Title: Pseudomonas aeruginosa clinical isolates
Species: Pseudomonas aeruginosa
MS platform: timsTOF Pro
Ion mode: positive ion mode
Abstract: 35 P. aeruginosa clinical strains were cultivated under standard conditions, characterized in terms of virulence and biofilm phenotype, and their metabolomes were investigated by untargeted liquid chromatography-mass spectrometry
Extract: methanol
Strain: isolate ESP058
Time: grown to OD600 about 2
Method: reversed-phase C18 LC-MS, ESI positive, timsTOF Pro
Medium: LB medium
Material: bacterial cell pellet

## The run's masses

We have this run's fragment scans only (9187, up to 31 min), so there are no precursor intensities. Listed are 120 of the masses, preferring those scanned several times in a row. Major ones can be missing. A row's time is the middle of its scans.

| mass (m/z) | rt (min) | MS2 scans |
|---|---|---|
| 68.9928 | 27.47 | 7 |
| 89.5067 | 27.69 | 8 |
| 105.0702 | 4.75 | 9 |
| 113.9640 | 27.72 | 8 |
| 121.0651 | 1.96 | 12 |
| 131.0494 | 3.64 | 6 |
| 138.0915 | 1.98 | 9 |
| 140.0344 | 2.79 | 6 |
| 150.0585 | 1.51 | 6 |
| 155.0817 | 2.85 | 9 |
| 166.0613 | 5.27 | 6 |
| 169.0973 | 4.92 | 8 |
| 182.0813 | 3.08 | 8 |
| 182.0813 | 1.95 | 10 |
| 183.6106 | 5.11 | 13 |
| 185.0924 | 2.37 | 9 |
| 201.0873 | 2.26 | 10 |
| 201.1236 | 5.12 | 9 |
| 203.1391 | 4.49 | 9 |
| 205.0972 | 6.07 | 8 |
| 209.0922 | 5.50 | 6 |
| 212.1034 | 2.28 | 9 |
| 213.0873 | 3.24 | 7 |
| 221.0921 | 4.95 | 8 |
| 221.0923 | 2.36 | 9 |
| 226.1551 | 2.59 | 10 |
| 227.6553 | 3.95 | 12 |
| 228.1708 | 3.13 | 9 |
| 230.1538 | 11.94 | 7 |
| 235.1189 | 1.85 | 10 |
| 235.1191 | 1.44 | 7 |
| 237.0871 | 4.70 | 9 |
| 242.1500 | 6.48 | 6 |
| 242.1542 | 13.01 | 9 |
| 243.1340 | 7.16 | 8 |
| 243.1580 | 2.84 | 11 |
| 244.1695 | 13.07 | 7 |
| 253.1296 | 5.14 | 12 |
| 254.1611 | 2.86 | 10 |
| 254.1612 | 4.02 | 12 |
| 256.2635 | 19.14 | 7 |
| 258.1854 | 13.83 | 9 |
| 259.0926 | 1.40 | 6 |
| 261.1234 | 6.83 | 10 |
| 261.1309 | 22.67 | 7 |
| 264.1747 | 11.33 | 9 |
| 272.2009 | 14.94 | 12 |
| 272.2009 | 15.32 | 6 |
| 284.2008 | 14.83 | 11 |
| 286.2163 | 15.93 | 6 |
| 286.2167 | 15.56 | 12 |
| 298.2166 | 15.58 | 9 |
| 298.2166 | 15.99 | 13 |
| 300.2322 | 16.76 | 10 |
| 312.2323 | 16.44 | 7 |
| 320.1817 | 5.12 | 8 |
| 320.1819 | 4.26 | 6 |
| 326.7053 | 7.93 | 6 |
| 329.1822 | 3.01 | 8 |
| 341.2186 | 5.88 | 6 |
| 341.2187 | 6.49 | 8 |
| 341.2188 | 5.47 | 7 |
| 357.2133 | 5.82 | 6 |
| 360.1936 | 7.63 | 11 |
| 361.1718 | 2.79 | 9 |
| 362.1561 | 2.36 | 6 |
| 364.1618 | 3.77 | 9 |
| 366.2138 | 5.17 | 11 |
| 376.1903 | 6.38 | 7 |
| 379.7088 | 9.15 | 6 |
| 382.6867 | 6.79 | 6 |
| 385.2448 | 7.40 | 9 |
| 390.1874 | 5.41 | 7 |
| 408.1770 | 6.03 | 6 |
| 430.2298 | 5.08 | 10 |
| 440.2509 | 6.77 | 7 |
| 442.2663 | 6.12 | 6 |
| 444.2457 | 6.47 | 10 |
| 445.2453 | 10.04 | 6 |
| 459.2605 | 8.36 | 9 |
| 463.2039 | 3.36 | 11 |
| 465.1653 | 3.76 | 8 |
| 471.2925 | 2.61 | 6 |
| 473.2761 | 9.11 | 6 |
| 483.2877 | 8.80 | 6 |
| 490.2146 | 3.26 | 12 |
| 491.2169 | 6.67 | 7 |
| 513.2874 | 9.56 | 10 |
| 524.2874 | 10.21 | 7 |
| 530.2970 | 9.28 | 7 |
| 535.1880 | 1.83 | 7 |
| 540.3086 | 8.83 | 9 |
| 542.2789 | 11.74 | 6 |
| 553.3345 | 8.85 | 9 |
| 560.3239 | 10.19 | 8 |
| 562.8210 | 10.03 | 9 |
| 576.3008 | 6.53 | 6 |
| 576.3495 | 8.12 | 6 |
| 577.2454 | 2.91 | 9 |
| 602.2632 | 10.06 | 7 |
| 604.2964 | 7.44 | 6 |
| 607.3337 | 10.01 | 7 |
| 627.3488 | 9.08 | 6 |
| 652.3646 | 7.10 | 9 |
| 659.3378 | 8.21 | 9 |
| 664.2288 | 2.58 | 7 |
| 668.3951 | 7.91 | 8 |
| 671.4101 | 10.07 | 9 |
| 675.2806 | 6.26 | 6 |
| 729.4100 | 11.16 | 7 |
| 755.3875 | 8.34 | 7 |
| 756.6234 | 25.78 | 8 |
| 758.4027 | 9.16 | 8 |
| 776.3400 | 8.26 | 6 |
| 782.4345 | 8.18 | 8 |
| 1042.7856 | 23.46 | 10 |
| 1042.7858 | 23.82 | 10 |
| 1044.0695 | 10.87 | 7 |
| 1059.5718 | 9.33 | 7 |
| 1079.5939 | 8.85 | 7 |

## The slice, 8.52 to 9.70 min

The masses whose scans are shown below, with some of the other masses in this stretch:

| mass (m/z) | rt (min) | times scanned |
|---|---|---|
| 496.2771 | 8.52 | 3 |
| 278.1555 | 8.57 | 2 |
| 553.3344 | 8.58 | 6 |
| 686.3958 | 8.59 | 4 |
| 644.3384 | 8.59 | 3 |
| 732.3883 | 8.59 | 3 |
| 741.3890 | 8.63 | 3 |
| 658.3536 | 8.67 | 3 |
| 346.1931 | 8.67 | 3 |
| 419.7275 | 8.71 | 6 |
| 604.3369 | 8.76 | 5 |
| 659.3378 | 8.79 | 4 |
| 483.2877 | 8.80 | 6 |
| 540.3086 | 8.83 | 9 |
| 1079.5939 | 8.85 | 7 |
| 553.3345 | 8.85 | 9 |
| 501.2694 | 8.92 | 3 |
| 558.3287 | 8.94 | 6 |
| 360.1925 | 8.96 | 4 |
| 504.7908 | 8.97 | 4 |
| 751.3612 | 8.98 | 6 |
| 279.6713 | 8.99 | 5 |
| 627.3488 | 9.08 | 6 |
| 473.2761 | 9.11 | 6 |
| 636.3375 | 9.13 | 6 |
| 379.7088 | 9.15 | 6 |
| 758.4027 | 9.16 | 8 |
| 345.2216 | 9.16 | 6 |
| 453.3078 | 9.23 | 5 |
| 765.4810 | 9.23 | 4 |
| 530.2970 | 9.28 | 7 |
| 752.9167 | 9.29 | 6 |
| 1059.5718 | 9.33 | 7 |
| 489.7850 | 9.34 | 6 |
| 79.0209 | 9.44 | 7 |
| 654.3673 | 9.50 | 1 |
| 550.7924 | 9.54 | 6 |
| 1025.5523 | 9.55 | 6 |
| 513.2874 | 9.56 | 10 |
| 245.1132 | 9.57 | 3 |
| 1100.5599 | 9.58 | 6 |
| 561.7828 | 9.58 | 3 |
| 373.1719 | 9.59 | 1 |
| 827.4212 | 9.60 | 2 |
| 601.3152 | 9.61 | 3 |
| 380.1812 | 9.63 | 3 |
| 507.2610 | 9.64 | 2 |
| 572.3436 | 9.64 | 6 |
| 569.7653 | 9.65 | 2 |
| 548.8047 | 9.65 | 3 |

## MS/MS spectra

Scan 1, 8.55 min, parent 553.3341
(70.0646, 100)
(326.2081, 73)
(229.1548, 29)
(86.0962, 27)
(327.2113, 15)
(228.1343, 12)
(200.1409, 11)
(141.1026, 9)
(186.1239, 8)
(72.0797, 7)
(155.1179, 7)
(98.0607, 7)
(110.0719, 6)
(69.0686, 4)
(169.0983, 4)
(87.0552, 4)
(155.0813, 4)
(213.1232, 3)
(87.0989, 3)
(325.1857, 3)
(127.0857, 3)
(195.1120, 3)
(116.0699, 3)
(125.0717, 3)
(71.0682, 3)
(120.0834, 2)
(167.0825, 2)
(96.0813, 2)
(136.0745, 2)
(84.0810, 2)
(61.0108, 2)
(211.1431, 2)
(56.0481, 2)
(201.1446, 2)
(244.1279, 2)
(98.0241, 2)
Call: [M+H]+ of C26H44N6O7; a weak lead is CCC(C)C(NC(=O)C(N)CC(N)=O)C(=O)N1CCCC1C(=O)N1CCCC1C(=O)NC(CC(C)C)C(=O)O or something close to it.
Peak assignments: 70.0646: C4H8N+; 86.0962: C5H12N+; 98.0607: C5H8NO+; 110.0719: C5H8N3+; 141.1026: C7H13N2O+; 155.1179: C8H15N2O+; 186.1239: C8H16N3O2+; 228.1343: C10H18N3O3+; 229.1548: C11H21N2O3+; 326.2081: C16H28N3O4+

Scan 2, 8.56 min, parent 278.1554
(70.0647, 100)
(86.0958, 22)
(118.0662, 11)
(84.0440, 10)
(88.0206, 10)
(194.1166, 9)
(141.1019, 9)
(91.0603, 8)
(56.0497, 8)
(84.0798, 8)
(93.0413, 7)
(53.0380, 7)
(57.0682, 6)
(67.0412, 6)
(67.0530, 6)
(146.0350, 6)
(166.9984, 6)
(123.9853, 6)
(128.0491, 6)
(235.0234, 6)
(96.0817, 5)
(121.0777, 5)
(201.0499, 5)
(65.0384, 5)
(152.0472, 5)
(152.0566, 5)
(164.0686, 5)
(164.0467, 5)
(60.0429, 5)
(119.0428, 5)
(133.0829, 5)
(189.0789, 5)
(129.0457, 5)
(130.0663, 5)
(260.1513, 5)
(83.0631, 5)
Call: [M+H]+ of C16H20FNO2, probably COC(=O)C1C(c2ccc(F)cc2)CC2CCC1N2C.
Peak assignments: 53.0380: C4H5+; 56.0497: C3H6N+; 65.0384: C5H5+; 70.0647: C4H8N+ pyrrolinium (proline/pyrrolidine immonium); 84.0440: C4H6NO+; 86.0958: C5H12N+; 96.0817: C6H10N+; 128.0491: C9H6N+; 130.0663: C6H9FNO+
Structure candidates for C16H20FNO2 [M+H]+, most likely first: COC(=O)C1C(c2ccc(F)cc2)CC2CCC1N2C 0.71; something else 0.29

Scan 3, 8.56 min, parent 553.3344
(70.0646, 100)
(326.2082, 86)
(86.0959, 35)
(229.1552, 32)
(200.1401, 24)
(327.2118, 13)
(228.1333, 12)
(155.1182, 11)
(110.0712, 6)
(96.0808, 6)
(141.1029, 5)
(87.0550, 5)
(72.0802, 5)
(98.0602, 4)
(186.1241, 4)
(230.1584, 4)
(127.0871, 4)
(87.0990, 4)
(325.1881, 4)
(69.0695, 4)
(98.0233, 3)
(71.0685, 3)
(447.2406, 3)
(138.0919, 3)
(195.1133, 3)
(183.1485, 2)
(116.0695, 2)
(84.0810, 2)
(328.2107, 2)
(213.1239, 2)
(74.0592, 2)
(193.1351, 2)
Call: [M+H]+ of C26H44N6O7; a weak lead is CCC(C)C(NC(=O)C(N)CC(N)=O)C(=O)N1CCCC1C(=O)N1CCCC1C(=O)NC(CC(C)C)C(=O)O or something close to it.
Peak assignments: 70.0646: C4H8N+; 72.0802: C4H10N+; 86.0959: C5H12N+; 87.0550: C3H7N2O+; 96.0808: C6H10N+; 98.0602: C5H8NO+; 110.0712: C5H8N3+; 141.1029: C7H13N2O+; 155.1182: C8H15N2O+; 186.1241: C8H16N3O2+; 200.1401: C9H18N3O2+; 228.1333: C8H16N6O2+•; 229.1552: C11H21N2O3+; 326.2082: C16H28N3O4+

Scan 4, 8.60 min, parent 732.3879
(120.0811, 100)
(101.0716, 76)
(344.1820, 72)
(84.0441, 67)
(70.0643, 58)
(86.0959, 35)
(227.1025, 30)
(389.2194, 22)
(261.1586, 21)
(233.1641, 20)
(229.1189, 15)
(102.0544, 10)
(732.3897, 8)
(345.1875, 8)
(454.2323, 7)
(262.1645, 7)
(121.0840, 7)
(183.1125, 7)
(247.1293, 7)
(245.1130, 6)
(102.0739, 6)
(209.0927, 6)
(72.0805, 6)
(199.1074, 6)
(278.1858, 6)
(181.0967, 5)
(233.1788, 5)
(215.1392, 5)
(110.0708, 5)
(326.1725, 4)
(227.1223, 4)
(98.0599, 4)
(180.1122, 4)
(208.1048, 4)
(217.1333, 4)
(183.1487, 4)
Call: Likely formula C35H53N7O10 ([M+H]+, ion C35H54N7O10+).
Peak assignments: 70.0643: C4H8N+; 72.0805: C4H10N+; 84.0441: C4H6NO+; 86.0959: C5H12N+; 98.0599: C5H8NO+; 101.0716: C4H9N2O+; 102.0544: C4H8NO2+; 110.0708: C5H8N3+; 120.0811: C8H10N+; 181.0967: C9H13N2O2+; 183.1125: C9H15N2O2+; 199.1074: C9H15N2O3+; 208.1048: C5H14N5O4+; 209.0927: C10H13N2O3+; 215.1392: C10H19N2O3+; 217.1333: C13H17N2O+; 227.1025: C10H15N2O4+; 245.1130: C10H17N2O5+; 278.1858: C15H24N3O2+; 389.2194: C20H29N4O4+; 732.3897: precursor
Structure candidates for C35H53N7O10 [M+H]+, most likely first: CC(C)CC(NC(=O)C(N)Cc1ccccc1)C(=O)NC(CCC(N)=O)C(=O)N1CCCC1C(=O)NC(CCC(=O)O)C(=O)NC(C(=O)O)C(C)C (in silico) 0.19; something else 0.81

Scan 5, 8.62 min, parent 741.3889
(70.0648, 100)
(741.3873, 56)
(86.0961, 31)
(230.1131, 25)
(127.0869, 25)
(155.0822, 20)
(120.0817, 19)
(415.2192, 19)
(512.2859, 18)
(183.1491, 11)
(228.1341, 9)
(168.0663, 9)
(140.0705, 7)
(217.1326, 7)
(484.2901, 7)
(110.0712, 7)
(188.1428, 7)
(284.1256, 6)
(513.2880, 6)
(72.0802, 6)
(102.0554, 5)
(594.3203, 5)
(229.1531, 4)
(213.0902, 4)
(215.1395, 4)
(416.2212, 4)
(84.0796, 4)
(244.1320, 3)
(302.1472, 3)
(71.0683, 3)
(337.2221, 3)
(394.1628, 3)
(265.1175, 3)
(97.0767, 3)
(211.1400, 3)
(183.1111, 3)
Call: Formula only (level 4): C40H49FN8O5, [M+H]+.
Peak assignments: 70.0648: C4H8N+; 72.0802: C4H10N+; 86.0961: C5H12N+; 102.0554: C4H8NO2+; 110.0712: C5H8N3+; 127.0869: C6H11N2O+; 140.0705: C7H10NO2+; 183.1491: C10H19N2O+; 188.1428: C13H18N+; 228.1341: C10H18N3O3+; 230.1131: C9H16N3O4+; 741.3873: precursor

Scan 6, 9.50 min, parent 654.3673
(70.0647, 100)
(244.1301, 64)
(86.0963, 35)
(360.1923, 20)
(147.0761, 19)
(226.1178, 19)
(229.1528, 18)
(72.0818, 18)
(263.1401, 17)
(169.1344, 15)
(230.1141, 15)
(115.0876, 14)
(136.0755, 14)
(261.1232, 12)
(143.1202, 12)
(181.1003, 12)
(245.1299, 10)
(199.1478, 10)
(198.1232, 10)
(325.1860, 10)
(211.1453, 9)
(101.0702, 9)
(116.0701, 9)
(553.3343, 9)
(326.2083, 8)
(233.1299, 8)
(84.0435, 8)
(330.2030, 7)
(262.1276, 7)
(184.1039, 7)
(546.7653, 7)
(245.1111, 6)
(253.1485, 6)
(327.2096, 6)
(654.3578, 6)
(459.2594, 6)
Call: Fragments with one fitting formula: 169.1344 C9H17N2O+, 147.0761 C5H11N2O3+, 116.0701 C5H10NO2+, 86.0963 C5H12N+, 70.0647 C4H8N+. Often a marker: 86.0963 (leucine or isoleucine immonium), 70.0647 (proline immonium); isomers are possible.

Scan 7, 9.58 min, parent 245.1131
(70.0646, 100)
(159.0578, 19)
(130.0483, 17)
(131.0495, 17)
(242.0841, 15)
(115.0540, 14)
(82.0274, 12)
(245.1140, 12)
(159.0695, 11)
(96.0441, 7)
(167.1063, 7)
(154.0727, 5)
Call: Likely formula C10H16N2O5 ([M+H]+, ion C10H17N2O5+). A better scan would help confirm this.
Peak assignments: 70.0646: C4H8N+; 96.0441: C5H6NO+; 115.0540: C9H7+; 131.0495: C9H7O+; 245.1140: precursor
Structure candidates for C10H16N2O5 [M+H]+, most likely first: Prolylglutamic acid, O=C(O)CCC(NC(=O)C1CCCN1)C(=O)O 0.23; CC(O)C(NC(=O)C1CCCN1C=O)C(=O)O (in silico) 0.03; something else 0.74

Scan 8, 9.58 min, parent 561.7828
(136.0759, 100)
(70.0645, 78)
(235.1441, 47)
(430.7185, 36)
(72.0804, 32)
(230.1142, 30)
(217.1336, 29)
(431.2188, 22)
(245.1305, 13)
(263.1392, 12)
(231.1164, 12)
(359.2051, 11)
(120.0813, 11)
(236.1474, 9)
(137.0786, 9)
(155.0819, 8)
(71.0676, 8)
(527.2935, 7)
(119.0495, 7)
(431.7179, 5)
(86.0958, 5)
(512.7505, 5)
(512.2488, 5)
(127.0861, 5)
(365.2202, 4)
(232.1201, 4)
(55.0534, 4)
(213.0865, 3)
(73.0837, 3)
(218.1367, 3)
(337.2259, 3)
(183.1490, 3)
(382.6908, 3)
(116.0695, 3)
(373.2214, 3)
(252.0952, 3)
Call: Fragments with one fitting formula: 155.0819 C7H11N2O2+, 136.0759 C8H10NO+, 120.0813 C8H10N+, 86.0958 C5H12N+, 72.0804 C4H10N+, 70.0645 C4H8N+. Often a marker: 136.0759 (tyrosine immonium), 70.0645 (proline immonium); isomers are possible.

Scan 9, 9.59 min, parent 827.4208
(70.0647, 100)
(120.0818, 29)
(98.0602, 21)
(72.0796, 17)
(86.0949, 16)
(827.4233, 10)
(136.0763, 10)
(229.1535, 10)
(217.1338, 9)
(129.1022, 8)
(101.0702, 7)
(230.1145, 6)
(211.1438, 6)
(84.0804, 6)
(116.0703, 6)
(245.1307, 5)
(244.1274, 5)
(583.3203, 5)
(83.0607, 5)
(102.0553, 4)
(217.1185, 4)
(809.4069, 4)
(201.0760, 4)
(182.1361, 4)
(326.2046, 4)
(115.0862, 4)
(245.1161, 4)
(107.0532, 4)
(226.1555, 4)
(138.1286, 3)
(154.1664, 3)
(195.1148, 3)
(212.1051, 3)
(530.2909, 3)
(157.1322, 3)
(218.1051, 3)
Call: Fragments with one fitting formula: 136.0763 C8H10NO+, 129.1022 C6H13N2O+, 116.0703 C5H10NO2+, 98.0602 C5H8NO+, 84.0804 C5H10N+, 70.0647 C4H8N+. Often a marker: 70.0647 (proline immonium); isomers are possible.

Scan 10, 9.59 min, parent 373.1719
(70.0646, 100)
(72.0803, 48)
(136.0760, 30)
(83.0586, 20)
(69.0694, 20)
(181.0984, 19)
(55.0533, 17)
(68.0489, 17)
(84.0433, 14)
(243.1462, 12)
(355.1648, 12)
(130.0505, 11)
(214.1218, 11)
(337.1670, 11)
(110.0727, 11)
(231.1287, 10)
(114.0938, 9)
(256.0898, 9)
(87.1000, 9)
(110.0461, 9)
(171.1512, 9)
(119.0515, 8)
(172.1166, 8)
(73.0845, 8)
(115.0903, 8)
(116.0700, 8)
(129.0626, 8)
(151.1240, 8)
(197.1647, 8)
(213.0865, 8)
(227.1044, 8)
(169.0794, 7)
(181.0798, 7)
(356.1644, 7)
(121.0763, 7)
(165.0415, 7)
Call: Fragments with one fitting formula: 136.0760 C8H10NO+, 130.0505 C5H8NO3+, 121.0763 C7H9N2+, 116.0700 C5H10NO2+, 72.0803 C4H10N+, 70.0646 C4H8N+, 69.0694 C5H9+, 68.0489 C4H6N+. Often a marker: 136.0760 (tyrosine immonium), 70.0646 (proline immonium); isomers are possible.

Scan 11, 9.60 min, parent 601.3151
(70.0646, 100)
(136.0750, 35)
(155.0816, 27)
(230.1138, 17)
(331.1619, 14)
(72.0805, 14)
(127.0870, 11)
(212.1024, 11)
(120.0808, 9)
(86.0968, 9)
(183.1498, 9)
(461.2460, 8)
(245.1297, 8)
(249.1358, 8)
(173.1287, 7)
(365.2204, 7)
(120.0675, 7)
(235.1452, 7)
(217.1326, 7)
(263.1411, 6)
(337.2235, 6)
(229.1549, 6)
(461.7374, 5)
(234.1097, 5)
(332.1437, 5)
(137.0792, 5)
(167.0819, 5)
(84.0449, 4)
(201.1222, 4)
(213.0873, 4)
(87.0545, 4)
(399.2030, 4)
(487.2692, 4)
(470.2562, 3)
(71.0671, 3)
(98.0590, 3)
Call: Fragments with one fitting formula: 173.1287 C8H17N2O2+, 155.0816 C7H11N2O2+, 127.0870 C6H11N2O+, 120.0808 C8H10N+, 86.0968 C5H12N+, 72.0805 C4H10N+, 70.0646 C4H8N+. Often a marker: 70.0646 (proline immonium); isomers are possible.

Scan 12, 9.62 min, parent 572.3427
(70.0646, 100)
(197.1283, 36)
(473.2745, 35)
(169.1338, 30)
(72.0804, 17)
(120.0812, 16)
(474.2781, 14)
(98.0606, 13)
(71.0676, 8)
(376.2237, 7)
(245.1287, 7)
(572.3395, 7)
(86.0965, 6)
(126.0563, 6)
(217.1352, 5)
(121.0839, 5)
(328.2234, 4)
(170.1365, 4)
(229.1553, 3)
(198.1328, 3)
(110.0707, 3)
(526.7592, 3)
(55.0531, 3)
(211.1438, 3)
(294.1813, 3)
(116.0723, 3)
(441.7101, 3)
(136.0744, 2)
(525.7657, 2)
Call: [M+H]+ of C30H45N5O6; a weak lead is CC(C)CC(NC(=O)C(Cc1ccccc1)NC(=O)C1CCCN1C(=O)C1CCCN1C(=O)C(N)C(C)C)C(=O)O or something close to it. Class: Polypeptides.
Peak assignments: 70.0646: C4H8N+; 72.0804: C4H10N+; 86.0965: C5H12N+; 98.0606: C5H8NO+; 120.0812: C8H10N+; 169.1338: C9H17N2O+; 197.1283: C10H17N2O2+; 245.1287: C14H17N2O2+; 376.2237: C20H30N3O4+; 473.2745: C25H37N4O5+ loss of C5H9NO; 572.3395: precursor

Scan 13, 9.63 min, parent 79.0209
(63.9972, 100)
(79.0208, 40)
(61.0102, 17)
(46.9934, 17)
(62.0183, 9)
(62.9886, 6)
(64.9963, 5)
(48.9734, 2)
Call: [M+H]+ of C2H6OS, probably Dimethyl sulfoxide, C[S+](C)[O-].
Peak assignments: 61.0102: C2H5S+ loss of H2O; 79.0208: precursor
Structure candidates for C2H6OS [M+H]+, most likely first: Dimethyl sulfoxide, C[S+](C)[O-] 0.78; something else 0.22

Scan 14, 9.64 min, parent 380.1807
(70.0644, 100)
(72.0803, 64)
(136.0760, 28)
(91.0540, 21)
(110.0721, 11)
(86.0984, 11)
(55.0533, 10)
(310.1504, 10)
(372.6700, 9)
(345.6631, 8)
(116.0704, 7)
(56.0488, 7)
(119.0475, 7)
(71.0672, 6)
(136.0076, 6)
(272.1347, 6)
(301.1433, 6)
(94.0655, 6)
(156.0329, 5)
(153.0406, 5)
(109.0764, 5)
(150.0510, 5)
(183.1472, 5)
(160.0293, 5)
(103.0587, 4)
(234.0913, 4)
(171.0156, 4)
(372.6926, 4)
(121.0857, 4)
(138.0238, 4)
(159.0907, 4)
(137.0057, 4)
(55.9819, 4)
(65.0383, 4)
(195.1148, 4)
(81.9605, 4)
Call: Fragments with one fitting formula: 136.0760 C8H10NO+, 116.0704 C5H10NO2+, 94.0655 C6H8N+, 91.0540 C7H7+, 72.0803 C4H10N+, 56.0488 C3H6N+. Often a marker: 136.0760 (tyrosine immonium), 91.0540 (benzyl or tropylium); isomers are possible.

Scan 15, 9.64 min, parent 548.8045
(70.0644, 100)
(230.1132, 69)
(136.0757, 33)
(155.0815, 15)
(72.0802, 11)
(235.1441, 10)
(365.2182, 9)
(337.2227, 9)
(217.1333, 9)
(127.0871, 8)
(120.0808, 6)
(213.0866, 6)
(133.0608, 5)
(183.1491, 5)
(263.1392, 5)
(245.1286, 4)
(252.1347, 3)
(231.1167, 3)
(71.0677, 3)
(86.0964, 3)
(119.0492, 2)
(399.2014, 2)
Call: Fragments with one fitting formula: 136.0757 C8H10NO+, 127.0871 C6H11N2O+, 120.0808 C8H10N+, 72.0802 C4H10N+, 70.0644 C4H8N+. Often a marker: 136.0757 (tyrosine immonium), 70.0644 (proline immonium); isomers are possible.

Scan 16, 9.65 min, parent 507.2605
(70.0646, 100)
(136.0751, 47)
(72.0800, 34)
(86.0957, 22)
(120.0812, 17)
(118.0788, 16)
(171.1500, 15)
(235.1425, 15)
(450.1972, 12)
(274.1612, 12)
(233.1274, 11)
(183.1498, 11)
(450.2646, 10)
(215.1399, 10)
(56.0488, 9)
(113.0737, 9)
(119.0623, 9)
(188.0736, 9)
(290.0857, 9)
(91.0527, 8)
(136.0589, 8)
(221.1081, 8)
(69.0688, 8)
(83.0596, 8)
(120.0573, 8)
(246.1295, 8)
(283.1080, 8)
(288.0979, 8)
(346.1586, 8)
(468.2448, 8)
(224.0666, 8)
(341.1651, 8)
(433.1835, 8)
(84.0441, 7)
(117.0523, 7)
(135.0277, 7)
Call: Fragments with one fitting formula: 171.1500 C9H19N2O+, 120.0812 C8H10N+, 84.0441 C4H6NO+, 70.0646 C4H8N+, 56.0488 C3H6N+. Often a marker: 120.0812 (phenylalanine immonium), 70.0646 (proline immonium); isomers are possible.

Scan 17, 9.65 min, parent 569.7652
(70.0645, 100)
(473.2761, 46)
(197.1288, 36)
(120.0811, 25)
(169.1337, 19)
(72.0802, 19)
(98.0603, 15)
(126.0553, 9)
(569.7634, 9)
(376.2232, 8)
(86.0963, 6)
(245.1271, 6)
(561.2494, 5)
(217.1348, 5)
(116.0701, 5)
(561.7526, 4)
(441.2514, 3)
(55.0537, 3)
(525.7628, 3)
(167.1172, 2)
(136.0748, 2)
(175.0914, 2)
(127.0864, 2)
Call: Fragments with one fitting formula: 169.1337 C9H17N2O+, 126.0553 C6H8NO2+, 120.0811 C8H10N+, 98.0603 C5H8NO+, 86.0963 C5H12N+, 72.0802 C4H10N+, 70.0645 C4H8N+. Often a marker: 120.0811 (phenylalanine immonium), 70.0645 (proline immonium); isomers are possible.

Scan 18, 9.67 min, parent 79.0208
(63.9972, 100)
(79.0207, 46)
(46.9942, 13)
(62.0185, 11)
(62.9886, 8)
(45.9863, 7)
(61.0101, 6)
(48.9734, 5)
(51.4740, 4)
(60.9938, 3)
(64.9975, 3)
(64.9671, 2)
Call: [M+H]+ of C2H6OS; best candidate, uncertain: Dimethyl sulfoxide, C[S+](C)[O-]. The call may need more than this one scan.
Peak assignments: 46.9942: CH3S+ loss of CH4O; 48.9734: HOS+ loss of C2H6; 61.0101: C2H5S+ loss of H2O; 79.0207: precursor
Structure candidates for C2H6OS [M+H]+, most likely first: Dimethyl sulfoxide, C[S+](C)[O-] 0.59; something else 0.41

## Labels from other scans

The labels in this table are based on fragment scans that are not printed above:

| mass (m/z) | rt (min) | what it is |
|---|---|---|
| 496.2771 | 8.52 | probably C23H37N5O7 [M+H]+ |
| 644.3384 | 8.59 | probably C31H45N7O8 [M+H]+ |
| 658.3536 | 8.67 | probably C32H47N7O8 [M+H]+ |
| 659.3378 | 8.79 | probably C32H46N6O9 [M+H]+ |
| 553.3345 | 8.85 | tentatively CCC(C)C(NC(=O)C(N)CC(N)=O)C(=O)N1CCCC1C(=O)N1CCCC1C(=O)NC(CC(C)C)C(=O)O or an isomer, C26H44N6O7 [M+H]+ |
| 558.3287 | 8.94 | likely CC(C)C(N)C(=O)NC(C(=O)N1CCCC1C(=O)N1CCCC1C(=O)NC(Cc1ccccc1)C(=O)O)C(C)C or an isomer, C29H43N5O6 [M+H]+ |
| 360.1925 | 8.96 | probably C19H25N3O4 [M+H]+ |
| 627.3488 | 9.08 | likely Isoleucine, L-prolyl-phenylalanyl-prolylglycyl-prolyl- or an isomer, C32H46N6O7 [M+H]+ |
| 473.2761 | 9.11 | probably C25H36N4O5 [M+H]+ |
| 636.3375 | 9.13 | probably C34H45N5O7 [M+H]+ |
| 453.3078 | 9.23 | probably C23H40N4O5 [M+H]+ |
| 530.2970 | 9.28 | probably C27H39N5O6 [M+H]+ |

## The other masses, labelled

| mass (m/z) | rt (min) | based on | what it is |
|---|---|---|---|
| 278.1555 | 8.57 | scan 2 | likely COC(=O)C1C(c2ccc(F)cc2)CC2CCC1N2C, C16H20FNO2 [M+H]+ |
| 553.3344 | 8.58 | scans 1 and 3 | tentatively CCC(C)C(NC(=O)C(N)CC(N)=O)C(=O)N1CCCC1C(=O)N1CCCC1C(=O)NC(CC(C)C)C(=O)O or an isomer, C26H44N6O7 [M+H]+ |
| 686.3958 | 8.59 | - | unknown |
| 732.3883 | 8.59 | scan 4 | probably C35H53N7O10 [M+H]+ |
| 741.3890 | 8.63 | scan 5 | probably C40H49FN8O5 [M+H]+ |
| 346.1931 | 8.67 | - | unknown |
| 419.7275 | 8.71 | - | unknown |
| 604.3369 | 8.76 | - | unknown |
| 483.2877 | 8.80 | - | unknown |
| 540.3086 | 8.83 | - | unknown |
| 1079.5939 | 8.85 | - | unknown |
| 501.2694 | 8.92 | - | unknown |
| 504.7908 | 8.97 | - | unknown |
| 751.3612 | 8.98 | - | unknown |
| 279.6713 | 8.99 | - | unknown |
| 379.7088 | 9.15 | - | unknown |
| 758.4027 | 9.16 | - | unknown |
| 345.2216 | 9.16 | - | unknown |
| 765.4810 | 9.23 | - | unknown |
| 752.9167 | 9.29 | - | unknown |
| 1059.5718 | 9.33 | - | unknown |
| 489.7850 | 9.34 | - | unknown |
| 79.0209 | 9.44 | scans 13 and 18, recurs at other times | likely Dimethyl sulfoxide, C2H6OS [M+H]+, usually a lab contaminant (perhaps background, or a peak's tail) |
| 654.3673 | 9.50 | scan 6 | unknown |
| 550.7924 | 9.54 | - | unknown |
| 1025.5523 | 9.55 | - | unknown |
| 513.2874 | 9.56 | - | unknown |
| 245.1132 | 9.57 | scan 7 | probably C10H16N2O5 [M+H]+ |
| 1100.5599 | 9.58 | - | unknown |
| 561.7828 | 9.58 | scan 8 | unknown |
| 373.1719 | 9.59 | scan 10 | unknown |
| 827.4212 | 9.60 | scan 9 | unknown |
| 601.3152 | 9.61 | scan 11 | unknown |
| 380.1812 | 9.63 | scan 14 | unknown |
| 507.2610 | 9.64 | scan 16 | unknown |
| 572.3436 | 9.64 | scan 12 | tentatively CC(C)CC(NC(=O)C(Cc1ccccc1)NC(=O)C1CCCN1C(=O)C1CCCN1C(=O)C(N)C(C)C)C(=O)O or an isomer, C30H45N5O6 [M+H]+ |
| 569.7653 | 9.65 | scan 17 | unknown |
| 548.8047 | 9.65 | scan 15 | unknown |